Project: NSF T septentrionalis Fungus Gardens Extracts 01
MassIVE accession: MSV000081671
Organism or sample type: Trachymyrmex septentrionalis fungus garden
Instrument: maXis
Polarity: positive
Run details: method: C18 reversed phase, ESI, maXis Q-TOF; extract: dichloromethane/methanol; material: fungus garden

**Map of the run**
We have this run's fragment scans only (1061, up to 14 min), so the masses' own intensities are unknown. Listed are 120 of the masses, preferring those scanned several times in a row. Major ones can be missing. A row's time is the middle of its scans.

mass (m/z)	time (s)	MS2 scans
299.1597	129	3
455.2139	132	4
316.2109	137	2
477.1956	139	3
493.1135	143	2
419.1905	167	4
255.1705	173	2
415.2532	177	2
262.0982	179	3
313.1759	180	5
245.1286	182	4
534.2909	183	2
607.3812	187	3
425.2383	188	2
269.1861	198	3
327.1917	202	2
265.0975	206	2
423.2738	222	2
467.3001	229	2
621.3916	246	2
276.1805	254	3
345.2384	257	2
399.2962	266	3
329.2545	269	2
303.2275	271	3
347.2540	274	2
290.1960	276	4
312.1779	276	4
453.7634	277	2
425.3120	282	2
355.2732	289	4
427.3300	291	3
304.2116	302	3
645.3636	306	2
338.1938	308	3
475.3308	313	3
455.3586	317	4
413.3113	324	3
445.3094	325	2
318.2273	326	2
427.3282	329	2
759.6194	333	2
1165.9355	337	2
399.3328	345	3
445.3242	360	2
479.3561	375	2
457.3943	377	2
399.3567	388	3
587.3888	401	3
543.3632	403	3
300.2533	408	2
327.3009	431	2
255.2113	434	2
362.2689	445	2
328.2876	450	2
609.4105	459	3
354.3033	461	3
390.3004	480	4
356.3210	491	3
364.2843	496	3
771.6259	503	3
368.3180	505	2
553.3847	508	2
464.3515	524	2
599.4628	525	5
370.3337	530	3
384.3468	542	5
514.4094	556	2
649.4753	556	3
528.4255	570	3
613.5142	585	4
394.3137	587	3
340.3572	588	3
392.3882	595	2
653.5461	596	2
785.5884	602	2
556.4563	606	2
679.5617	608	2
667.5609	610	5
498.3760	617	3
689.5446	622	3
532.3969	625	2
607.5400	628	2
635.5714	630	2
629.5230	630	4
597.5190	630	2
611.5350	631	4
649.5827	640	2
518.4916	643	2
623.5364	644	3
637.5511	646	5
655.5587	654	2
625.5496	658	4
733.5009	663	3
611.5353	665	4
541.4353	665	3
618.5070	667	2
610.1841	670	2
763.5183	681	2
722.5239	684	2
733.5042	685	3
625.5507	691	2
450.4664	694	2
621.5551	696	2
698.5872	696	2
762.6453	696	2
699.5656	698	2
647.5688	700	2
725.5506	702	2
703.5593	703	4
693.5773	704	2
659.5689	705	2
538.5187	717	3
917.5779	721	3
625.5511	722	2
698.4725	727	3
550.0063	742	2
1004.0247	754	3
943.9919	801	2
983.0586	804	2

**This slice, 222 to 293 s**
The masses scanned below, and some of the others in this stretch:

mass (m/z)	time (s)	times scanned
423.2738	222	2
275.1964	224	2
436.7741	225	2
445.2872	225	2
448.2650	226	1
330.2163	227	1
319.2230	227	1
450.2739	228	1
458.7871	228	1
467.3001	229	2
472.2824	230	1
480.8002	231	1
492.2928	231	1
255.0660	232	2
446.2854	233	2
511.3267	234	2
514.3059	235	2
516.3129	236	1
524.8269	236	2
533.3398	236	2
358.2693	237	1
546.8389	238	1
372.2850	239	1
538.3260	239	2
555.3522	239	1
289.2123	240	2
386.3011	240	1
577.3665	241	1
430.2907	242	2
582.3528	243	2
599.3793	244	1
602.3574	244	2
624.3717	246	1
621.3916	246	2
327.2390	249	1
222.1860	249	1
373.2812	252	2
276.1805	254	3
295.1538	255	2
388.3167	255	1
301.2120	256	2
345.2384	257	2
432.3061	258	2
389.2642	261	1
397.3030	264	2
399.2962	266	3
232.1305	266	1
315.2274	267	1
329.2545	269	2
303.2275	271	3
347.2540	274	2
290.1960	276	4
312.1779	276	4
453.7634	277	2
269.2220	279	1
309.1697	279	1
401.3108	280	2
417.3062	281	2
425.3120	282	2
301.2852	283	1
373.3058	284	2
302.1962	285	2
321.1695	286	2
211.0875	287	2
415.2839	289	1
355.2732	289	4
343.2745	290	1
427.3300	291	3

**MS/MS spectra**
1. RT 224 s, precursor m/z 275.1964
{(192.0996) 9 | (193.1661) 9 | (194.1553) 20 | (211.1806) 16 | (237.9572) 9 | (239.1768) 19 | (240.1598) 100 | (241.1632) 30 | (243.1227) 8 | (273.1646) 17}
Best ion formula, uncertain: C13H27N2O4+. Confidence 0.88.
Fragment ions: 240.1598: C13H22NO3+ (H2O + NH3 lost); 211.1806: C12H23N2O+ (CH2O2 + H2O lost)

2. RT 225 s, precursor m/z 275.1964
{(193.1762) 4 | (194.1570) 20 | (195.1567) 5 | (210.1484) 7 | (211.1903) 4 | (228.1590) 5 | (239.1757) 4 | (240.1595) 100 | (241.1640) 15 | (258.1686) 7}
Likely formula C13H23NO4 ([M+NH4]+, ion C13H27N2O4+). Confidence 0.82. Likely class: Carboxylic acids and derivatives.
Fragment ions: 258.1686: C13H24NO4+ (NH3 lost); 240.1595: C13H22NO3+ (H2O + NH3 lost); 228.1590: C12H22NO3+ (CH5NO lost); 210.1484: C12H20NO2+

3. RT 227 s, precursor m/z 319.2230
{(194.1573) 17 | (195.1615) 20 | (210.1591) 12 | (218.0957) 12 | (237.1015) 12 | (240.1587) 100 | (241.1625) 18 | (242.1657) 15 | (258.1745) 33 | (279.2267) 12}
Best ion formula, uncertain: C15H31N2O5+.

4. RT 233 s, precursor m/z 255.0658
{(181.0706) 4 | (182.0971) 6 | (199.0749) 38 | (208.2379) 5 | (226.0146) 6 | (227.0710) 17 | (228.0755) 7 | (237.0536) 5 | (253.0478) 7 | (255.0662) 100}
Ion formula C15H11O4+; adduct and structure open. Confidence 0.97.
Fragment ions: 255.0662: precursor; 237.0536: C15H9O3+ (H2O lost); 227.0710: C14H11O3+ (CO lost); 199.0749: C13H11O2+ (C2O2 lost)
Structure candidates for C15H10O4 [M+H]+, most likely first: Hispidol, O=C1C(=Cc2ccc(O)cc2)Oc2cc(O)ccc21: 0.11; Daidzein, O=c1c(-c2ccc(O)cc2)coc2cc(O)ccc12: 0.07; Anhydroglycinol, Oc1ccc2c(c1)OCc1c-2oc2cc(O)ccc12: 0.03; something else: 0.79

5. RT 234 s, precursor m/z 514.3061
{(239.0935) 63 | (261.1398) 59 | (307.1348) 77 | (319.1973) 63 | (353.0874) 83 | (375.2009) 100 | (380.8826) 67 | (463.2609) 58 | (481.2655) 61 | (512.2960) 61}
Best ion formula, uncertain: C32H40N3O3+. A better scan would help confirm this.

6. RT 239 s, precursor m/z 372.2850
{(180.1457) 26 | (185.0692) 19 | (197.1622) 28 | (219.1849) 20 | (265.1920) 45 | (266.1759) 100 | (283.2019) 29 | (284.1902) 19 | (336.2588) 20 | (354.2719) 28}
Formula candidates: C19H38N3O4+ 0.26. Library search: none.

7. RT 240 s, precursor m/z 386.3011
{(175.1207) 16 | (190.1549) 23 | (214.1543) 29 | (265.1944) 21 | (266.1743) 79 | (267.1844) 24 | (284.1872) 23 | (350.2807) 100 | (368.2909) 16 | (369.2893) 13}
Mass differences fit H2O to 368.2909, 2 H2O to 350.2807. Formula candidates: C20H40N3O4+ 0.46. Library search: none.

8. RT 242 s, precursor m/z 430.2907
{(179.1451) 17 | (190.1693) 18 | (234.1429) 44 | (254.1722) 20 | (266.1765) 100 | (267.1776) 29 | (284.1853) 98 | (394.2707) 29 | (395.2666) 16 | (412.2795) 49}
Mass differences fit H2O to 412.2795, 2 H2O to 394.2707. Formula candidates: C21H40N3O6+ 0.48. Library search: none.

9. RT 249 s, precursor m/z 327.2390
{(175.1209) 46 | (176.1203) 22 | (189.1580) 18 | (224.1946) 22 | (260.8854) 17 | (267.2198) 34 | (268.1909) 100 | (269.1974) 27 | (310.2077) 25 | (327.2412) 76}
Formula candidates: C16H31N4O3+ 0.09. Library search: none.

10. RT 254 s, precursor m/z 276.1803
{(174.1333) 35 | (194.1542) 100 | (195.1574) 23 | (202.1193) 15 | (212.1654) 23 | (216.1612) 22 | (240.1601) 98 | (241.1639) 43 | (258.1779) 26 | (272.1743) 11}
Best ion formula, uncertain: C13H26NO5+. Confidence 0.68.
Fragment ions: 240.1601: C13H22NO3+ (2 H2O lost); 194.1542: C12H20NO+

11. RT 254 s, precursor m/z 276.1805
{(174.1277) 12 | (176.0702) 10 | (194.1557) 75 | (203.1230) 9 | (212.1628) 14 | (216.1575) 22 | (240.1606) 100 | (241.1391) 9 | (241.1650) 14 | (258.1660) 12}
Mass differences fit 2 H2O to 240.1606. Formula: undetermined. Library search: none.

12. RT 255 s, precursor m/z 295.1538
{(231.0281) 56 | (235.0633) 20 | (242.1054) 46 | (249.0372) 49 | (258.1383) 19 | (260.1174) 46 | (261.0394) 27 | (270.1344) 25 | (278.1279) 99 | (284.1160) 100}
Best ion formula, uncertain: C16H23O5+. A better scan would help confirm this. Some main peaks are unassigned, so the spectrum may be mixed.

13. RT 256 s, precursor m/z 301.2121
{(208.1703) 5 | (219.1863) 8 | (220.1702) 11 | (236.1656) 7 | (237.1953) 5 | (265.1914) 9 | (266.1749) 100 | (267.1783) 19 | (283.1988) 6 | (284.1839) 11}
Ion formula C15H29N2O4+; adduct and structure open. Confidence 0.99.
Fragment ions: 266.1749: C15H24NO3+ (H2O + NH3 lost); 265.1914: C15H25N2O2+ (2 H2O lost); 237.1953: C14H25N2O+ (CH2O2 + H2O lost); 220.1702: C14H22NO+; 219.1863: C14H23N2+; 208.1703: C13H22NO+ (C2H7NO3 lost)

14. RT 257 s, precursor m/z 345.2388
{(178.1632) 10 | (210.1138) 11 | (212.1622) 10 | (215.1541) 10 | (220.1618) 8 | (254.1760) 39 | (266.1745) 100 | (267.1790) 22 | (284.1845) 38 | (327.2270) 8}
Best ion formula, uncertain: C17H33N2O5+. Confidence 0.57.
Fragment ions: 327.2270: C17H31N2O4+ (H2O lost); 284.1845: C15H26NO4+ (C2H7NO lost); 266.1745: C15H24NO3+; 254.1760: C14H24NO3+ (C3H9NO2 lost); 215.1541: C14H19N2+

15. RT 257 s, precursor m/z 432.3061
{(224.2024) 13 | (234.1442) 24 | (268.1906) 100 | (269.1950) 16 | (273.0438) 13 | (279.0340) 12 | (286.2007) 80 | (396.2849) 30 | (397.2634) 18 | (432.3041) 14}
Best ion formula, uncertain: C21H42N3O6+. Confidence 0.57.
Fragment ions: 432.3041: precursor; 396.2849: C21H38N3O4+ (2 H2O lost); 286.2007: C15H28NO4+; 268.1906: C15H26NO3+; 234.1442: C9H20N3O4+

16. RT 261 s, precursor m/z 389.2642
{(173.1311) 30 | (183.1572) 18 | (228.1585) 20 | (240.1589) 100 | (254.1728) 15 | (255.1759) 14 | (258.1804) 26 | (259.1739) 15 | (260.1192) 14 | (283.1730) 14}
Best ion formula, uncertain: C19H37N2O6+.

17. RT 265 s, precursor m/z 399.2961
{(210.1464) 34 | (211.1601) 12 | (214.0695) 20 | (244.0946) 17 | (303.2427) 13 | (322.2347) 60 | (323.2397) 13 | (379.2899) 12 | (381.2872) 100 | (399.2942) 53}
Best ion formula, uncertain: C20H39N4O4+. A better scan would help confirm this. Confidence 0.82.
Fragment ions: 399.2942: precursor; 381.2872: C20H37N4O3+ (H2O lost); 322.2347: C17H30N4O2+•; 303.2427: C19H31N2O+; 210.1464: C10H18N4O+•

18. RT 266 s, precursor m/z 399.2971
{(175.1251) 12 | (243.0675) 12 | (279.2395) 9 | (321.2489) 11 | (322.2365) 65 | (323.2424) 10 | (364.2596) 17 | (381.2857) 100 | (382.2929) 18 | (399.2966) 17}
Best ion formula, uncertain: C20H39N4O4+. A better scan would help confirm this. Confidence 0.73.
Fragment ions: 399.2966: precursor; 382.2929: C20H38N4O3+•; 381.2857: C20H37N4O3+ (H2O lost); 364.2596: C20H34N3O3+ (H2O + NH3 lost); 322.2365: C19H32NO3+ (CH7N3O lost); 321.2489: C14H33N4O4+ (C6H6 lost); 279.2395: C12H31N4O3+

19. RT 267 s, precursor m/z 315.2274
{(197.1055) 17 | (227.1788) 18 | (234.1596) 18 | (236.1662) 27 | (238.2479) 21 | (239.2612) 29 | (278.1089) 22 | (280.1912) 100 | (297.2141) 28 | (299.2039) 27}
Best ion formula, uncertain: C16H31N2O4+. Some main peaks are unassigned, so the spectrum may be mixed.

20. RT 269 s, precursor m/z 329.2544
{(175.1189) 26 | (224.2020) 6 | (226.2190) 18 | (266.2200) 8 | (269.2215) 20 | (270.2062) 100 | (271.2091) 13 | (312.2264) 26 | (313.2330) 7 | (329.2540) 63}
Likely formula C16H32N4O3 ([M+H]+, ion C16H33N4O3+). A better scan would help confirm this. Confidence 0.77.
Fragment ions: 329.2540: precursor; 312.2264: C16H30N3O3+ (NH3 lost); 270.2062: C15H28NO3+ (CH5N3 lost); 269.2215: C15H29N2O2+ (CH4N2O lost); 175.1189: C6H15N4O2+

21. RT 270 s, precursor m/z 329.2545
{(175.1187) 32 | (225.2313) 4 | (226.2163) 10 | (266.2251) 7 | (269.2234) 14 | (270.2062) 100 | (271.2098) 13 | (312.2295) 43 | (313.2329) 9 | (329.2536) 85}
Likely formula C16H32N4O3 ([M+H]+, ion C16H33N4O3+). A better scan would help confirm this. Confidence 0.77.
Fragment ions: 329.2536: precursor; 270.2062: C15H28NO3+ (CH5N3 lost); 269.2234: C15H29N2O2+ (CH4N2O lost); 226.2163: C14H28NO+; 225.2313: C14H29N2+; 175.1187: C6H15N4O2+

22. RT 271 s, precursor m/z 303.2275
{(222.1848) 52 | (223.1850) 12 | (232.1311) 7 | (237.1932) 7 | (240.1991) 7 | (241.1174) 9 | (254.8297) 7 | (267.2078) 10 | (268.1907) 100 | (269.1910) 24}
Best ion formula, uncertain: C15H31N2O4+. Confidence 0.68.
Fragment ions: 268.1907: C15H26NO3+ (H2O + NH3 lost); 267.2078: C15H27N2O2+ (2 H2O lost); 222.1848: C14H24NO+

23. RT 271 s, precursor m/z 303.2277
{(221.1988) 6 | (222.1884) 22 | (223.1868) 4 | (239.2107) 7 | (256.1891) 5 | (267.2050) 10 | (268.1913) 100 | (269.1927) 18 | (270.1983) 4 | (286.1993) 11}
Mass differences fit H2O + NH3 to 268.1913. Formula candidates: C15H31N2O4+ 0.42. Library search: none.

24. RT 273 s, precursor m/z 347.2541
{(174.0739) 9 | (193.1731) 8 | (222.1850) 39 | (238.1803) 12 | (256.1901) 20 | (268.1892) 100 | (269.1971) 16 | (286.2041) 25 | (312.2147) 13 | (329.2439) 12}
Mass differences fit H2O to 329.2439, C3H9NO2 to 256.1901. Formula candidates: C17H35N2O5+ 0.83. Top candidate: [M+H]+ of C17H34N2O5. Under C17H35N2O5+: peaks explained: 329.2439 C17H33N2O4+, 268.1892 C15H26NO3+, 256.1901 C14H26NO3+, 238.1803 C14H24NO2+, 222.1850 C14H24NO+. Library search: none.

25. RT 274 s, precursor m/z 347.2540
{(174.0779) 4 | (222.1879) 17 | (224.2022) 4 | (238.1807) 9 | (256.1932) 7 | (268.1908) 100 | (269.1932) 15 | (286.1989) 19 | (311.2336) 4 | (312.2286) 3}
Formula candidates: C17H35N2O5+ 0.38. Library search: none.

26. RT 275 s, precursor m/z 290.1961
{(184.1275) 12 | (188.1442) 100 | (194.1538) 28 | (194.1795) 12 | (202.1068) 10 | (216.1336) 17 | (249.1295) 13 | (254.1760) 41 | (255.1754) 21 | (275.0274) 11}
Best ion formula, uncertain: C14H28NO5+. A better scan would help confirm this.

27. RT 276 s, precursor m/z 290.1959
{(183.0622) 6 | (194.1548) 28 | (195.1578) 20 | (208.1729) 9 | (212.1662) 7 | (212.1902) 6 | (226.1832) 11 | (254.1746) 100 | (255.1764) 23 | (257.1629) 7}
Best ion formula, uncertain: C14H28NO5+. Confidence 0.85.
Fragment ions: 254.1746: C14H24NO3+ (2 H2O lost)

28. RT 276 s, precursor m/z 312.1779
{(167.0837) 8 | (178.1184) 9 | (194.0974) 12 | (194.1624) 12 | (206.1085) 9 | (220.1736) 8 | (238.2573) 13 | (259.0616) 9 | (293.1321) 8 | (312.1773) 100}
Best ion formula, uncertain: C14H27NNaO5+. This ion alone may not settle the call.

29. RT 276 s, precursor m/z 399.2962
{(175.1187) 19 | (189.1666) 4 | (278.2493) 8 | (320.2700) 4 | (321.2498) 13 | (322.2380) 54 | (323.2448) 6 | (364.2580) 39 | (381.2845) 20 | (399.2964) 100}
Likely formula C20H38N4O4 ([M+H]+, ion C20H39N4O4+). Confidence 0.72.
Fragment ions: 399.2964: precursor; 381.2845: C20H37N4O3+ (H2O lost); 364.2580: C20H34N3O3+ (H2O + NH3 lost); 323.2448: C17H31N4O2+ (C3H8O2 lost); 322.2380: C19H32NO3+ (CH7N3O lost); 321.2498: C14H33N4O4+ (C6H6 lost); 320.2700: C19H34N3O+ (CH5NO3 lost); 175.1187: C6H15N4O2+

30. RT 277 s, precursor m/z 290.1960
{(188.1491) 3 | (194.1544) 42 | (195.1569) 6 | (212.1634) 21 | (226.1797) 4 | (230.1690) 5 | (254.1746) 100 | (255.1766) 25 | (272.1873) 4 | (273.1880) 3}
Best ion formula, uncertain: C14H28NO5+. A better scan would help confirm this. Confidence 0.83.
Fragment ions: 254.1746: C14H24NO3+ (2 H2O lost); 226.1797: C13H24NO2+ (CH2O2 + H2O lost); 212.1634: C12H22NO2+ (C2H6O3 lost); 194.1544: C12H20NO+

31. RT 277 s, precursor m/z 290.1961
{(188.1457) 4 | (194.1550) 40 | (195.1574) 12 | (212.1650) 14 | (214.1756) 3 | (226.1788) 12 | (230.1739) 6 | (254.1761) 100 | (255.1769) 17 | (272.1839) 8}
Best ion formula, uncertain: C14H28NO5+. A better scan would help confirm this. Confidence 0.83.
Fragment ions: 254.1761: C14H24NO3+ (2 H2O lost); 230.1739: C12H24NO3+ (C2H4O2 lost); 212.1650: C12H22NO2+ (C2H6O3 lost)

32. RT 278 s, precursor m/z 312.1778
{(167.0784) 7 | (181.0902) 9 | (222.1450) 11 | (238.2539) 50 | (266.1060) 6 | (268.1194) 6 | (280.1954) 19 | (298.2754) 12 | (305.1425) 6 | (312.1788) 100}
Best ion formula, uncertain: C14H27NNaO5+. This ion alone may not settle the call.

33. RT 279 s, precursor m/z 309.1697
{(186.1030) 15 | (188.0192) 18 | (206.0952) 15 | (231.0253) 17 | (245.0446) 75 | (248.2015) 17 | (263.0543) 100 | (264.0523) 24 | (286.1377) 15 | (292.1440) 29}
Best ion formula, uncertain: C17H25O5+. This ion alone may not settle the call. Some main peaks are unassigned, so the spectrum may be mixed.

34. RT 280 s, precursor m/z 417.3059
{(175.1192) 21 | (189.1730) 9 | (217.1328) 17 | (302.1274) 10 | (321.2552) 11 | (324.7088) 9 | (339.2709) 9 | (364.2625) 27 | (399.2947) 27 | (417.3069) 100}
Best ion formula, uncertain: C20H41N4O5+. This ion alone may not settle the call.

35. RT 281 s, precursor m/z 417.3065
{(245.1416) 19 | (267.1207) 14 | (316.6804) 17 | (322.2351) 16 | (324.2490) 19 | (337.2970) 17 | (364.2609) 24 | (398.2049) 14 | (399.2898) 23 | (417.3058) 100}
Best ion formula, uncertain: C20H41N4O5+. This ion alone may not settle the call.

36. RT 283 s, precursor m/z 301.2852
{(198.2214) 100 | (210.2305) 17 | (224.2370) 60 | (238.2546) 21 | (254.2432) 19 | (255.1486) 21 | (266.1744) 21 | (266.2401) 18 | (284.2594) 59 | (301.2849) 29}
Ion formula C17H37N2O2+; adduct and structure open. Confidence 0.95.
Fragment ions: 301.2849: precursor; 284.2594: C17H34NO2+ (NH3 lost); 224.2370: C15H30N+ (C2H7NO2 lost); 198.2214: C13H28N+

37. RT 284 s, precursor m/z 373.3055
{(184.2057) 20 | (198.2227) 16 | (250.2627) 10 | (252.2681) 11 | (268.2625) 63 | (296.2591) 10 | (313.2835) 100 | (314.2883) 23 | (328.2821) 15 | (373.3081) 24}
Best ion formula, uncertain: C20H41N2O4+. Confidence 0.67.
Fragment ions: 373.3081: precursor; 313.2835: C18H37N2O2+ (C2H4O2 lost); 296.2591: C18H34NO2+ (C2H7NO2 lost); 268.2625: C17H34NO+; 252.2681: C17H34N+; 184.2057: C12H26N+

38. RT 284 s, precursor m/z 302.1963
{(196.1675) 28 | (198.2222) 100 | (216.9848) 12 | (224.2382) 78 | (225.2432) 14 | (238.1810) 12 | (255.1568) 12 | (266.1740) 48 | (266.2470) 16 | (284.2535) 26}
Ion formula C15H28NO5+; adduct and structure open.

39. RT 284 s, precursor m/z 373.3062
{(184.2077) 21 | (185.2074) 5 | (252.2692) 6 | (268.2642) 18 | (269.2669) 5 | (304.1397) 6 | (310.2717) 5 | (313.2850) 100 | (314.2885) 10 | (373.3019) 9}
Mass differences fit C2H4O2 to 313.2850. Formula candidates: C20H41N2O4+ 0.34. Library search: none.

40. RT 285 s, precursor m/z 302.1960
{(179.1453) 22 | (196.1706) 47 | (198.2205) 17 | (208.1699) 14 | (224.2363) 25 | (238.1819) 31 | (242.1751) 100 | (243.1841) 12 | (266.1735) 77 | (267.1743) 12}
Ion formula C15H28NO5+; adduct and structure open. Confidence 0.97.
Fragment ions: 266.1735: C15H24NO3+ (2 H2O lost); 242.1751: C13H24NO3+ (C2H4O2 lost); 208.1699: C13H22NO+ (C2H6O4 lost)

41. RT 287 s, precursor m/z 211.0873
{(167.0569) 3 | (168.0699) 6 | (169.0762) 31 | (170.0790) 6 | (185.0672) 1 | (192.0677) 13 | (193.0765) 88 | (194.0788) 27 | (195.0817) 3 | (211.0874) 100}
[M+H]+ of C13H10N2O; best candidate, uncertain: 1-acetyl beta carboline, CC(=O)c1nccc2c1[nH]c1ccccc12. Confidence 0.70.
Fragment ions: 211.0874: precursor; 193.0765: C13H9N2+ (H2O lost); 192.0677: C13H8N2+•; 169.0762: C11H9N2+ (C2H2O lost)
Structure candidates for C13H10N2O [M+H]+, most likely first: 1-acetyl beta carboline, CC(=O)c1nccc2c1[nH]c1ccccc12: 0.70; 1-(3H-benzo[e]benzimidazol-2-yl)ethanone, CC(=O)c1nc2c(ccc3ccccc32)[nH]1: 0.05; something else: 0.25

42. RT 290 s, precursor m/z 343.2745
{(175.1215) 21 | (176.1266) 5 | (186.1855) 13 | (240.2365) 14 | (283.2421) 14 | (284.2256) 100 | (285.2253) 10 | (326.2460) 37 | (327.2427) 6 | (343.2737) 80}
Best ion formula, uncertain: C22H35N2O+. Confidence 0.57.
Fragment ions: 343.2737: precursor; 327.2427: C21H31N2O+ (CH4 lost); 326.2460: C22H32NO+ (NH3 lost); 284.2256: C19H28N2+•; 283.2421: C21H31+ (CH4N2O lost); 186.1855: C11H24NO+

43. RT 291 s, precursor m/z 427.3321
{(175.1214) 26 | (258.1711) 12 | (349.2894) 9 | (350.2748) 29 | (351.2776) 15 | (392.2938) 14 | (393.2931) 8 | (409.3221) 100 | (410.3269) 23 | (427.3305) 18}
Mass differences fit H2O to 409.3221, H2O + NH3 to 392.2938. Formula candidates: C27H43N2O2+ 0.62. Top candidate: [M+H]+ of C27H42N2O2. Under C27H43N2O2+: assigned product ions: 409.3221 C27H41N2O+, 392.2938 C27H38NO+, 349.2894 C26H37+. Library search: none.

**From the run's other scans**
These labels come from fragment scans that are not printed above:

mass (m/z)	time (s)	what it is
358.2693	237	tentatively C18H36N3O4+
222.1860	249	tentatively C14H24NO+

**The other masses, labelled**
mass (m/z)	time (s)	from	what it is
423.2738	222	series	probably an ethoxylated polymer, in a series 44.026 Da apart in neutral mass
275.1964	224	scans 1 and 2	probably C13H23NO4 [M+NH4]+
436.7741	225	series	probably an ethoxylated polymer, in a series 44.026 Da apart in neutral mass
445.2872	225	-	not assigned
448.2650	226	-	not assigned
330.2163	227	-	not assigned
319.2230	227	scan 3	tentatively C15H31N2O5+
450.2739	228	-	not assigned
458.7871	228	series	probably an ethoxylated polymer, in a series 44.026 Da apart in neutral mass
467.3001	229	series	probably an ethoxylated polymer, in a series 44.026 Da apart in neutral mass
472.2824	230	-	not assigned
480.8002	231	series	probably an ethoxylated polymer, in a series 44.026 Da apart in neutral mass
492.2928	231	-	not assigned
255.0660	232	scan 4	C15H11O4+
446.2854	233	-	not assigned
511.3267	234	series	probably an ethoxylated polymer, in a series 44.026 Da apart in neutral mass
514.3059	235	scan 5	tentatively C32H40N3O3+
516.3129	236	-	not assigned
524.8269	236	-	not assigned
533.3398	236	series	probably an ethoxylated polymer, in a series 44.026 Da apart in neutral mass
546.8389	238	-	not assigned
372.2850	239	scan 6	not assigned
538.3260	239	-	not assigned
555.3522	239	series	probably an ethoxylated polymer, in a series 44.026 Da apart in neutral mass
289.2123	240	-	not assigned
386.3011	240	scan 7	not assigned
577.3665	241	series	probably an ethoxylated polymer, in a series 44.026 Da apart in neutral mass
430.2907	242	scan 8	not assigned
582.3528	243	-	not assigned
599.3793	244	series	probably an ethoxylated polymer, in a series 44.026 Da apart in neutral mass
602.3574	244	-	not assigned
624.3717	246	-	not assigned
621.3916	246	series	probably an ethoxylated polymer, in a series 44.026 Da apart in neutral mass
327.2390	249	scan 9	not assigned
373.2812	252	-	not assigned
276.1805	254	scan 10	tentatively C13H26NO5+
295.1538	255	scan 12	tentatively C16H23O5+ (the spectrum may be mixed)
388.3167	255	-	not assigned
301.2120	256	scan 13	C15H29N2O4+
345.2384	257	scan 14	tentatively C17H33N2O5+
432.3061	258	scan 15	tentatively C21H42N3O6+
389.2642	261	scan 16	tentatively C19H37N2O6+
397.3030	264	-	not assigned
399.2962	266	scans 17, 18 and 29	probably C20H38N4O4 [M+H]+
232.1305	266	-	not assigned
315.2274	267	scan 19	tentatively C16H31N2O4+ (the spectrum may be mixed)
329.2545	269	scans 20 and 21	probably C16H32N4O3 [M+H]+
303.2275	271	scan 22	tentatively C15H31N2O4+
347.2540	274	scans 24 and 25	not assigned
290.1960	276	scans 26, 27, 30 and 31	tentatively C14H28NO5+
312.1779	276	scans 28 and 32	tentatively C14H27NNaO5+
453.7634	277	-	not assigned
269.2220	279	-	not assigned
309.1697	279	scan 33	tentatively C17H25O5+ (the spectrum may be mixed)
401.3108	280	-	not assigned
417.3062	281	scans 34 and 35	tentatively C20H41N4O5+
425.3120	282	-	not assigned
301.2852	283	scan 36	C17H37N2O2+
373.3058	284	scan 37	tentatively C20H41N2O4+
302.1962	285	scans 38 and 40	probably C15H28NO5+
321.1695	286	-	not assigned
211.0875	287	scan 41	tentatively 1-acetyl beta carboline, C13H10N2O [M+H]+
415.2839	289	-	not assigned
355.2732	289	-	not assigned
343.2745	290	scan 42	tentatively C22H35N2O+
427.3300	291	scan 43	not assigned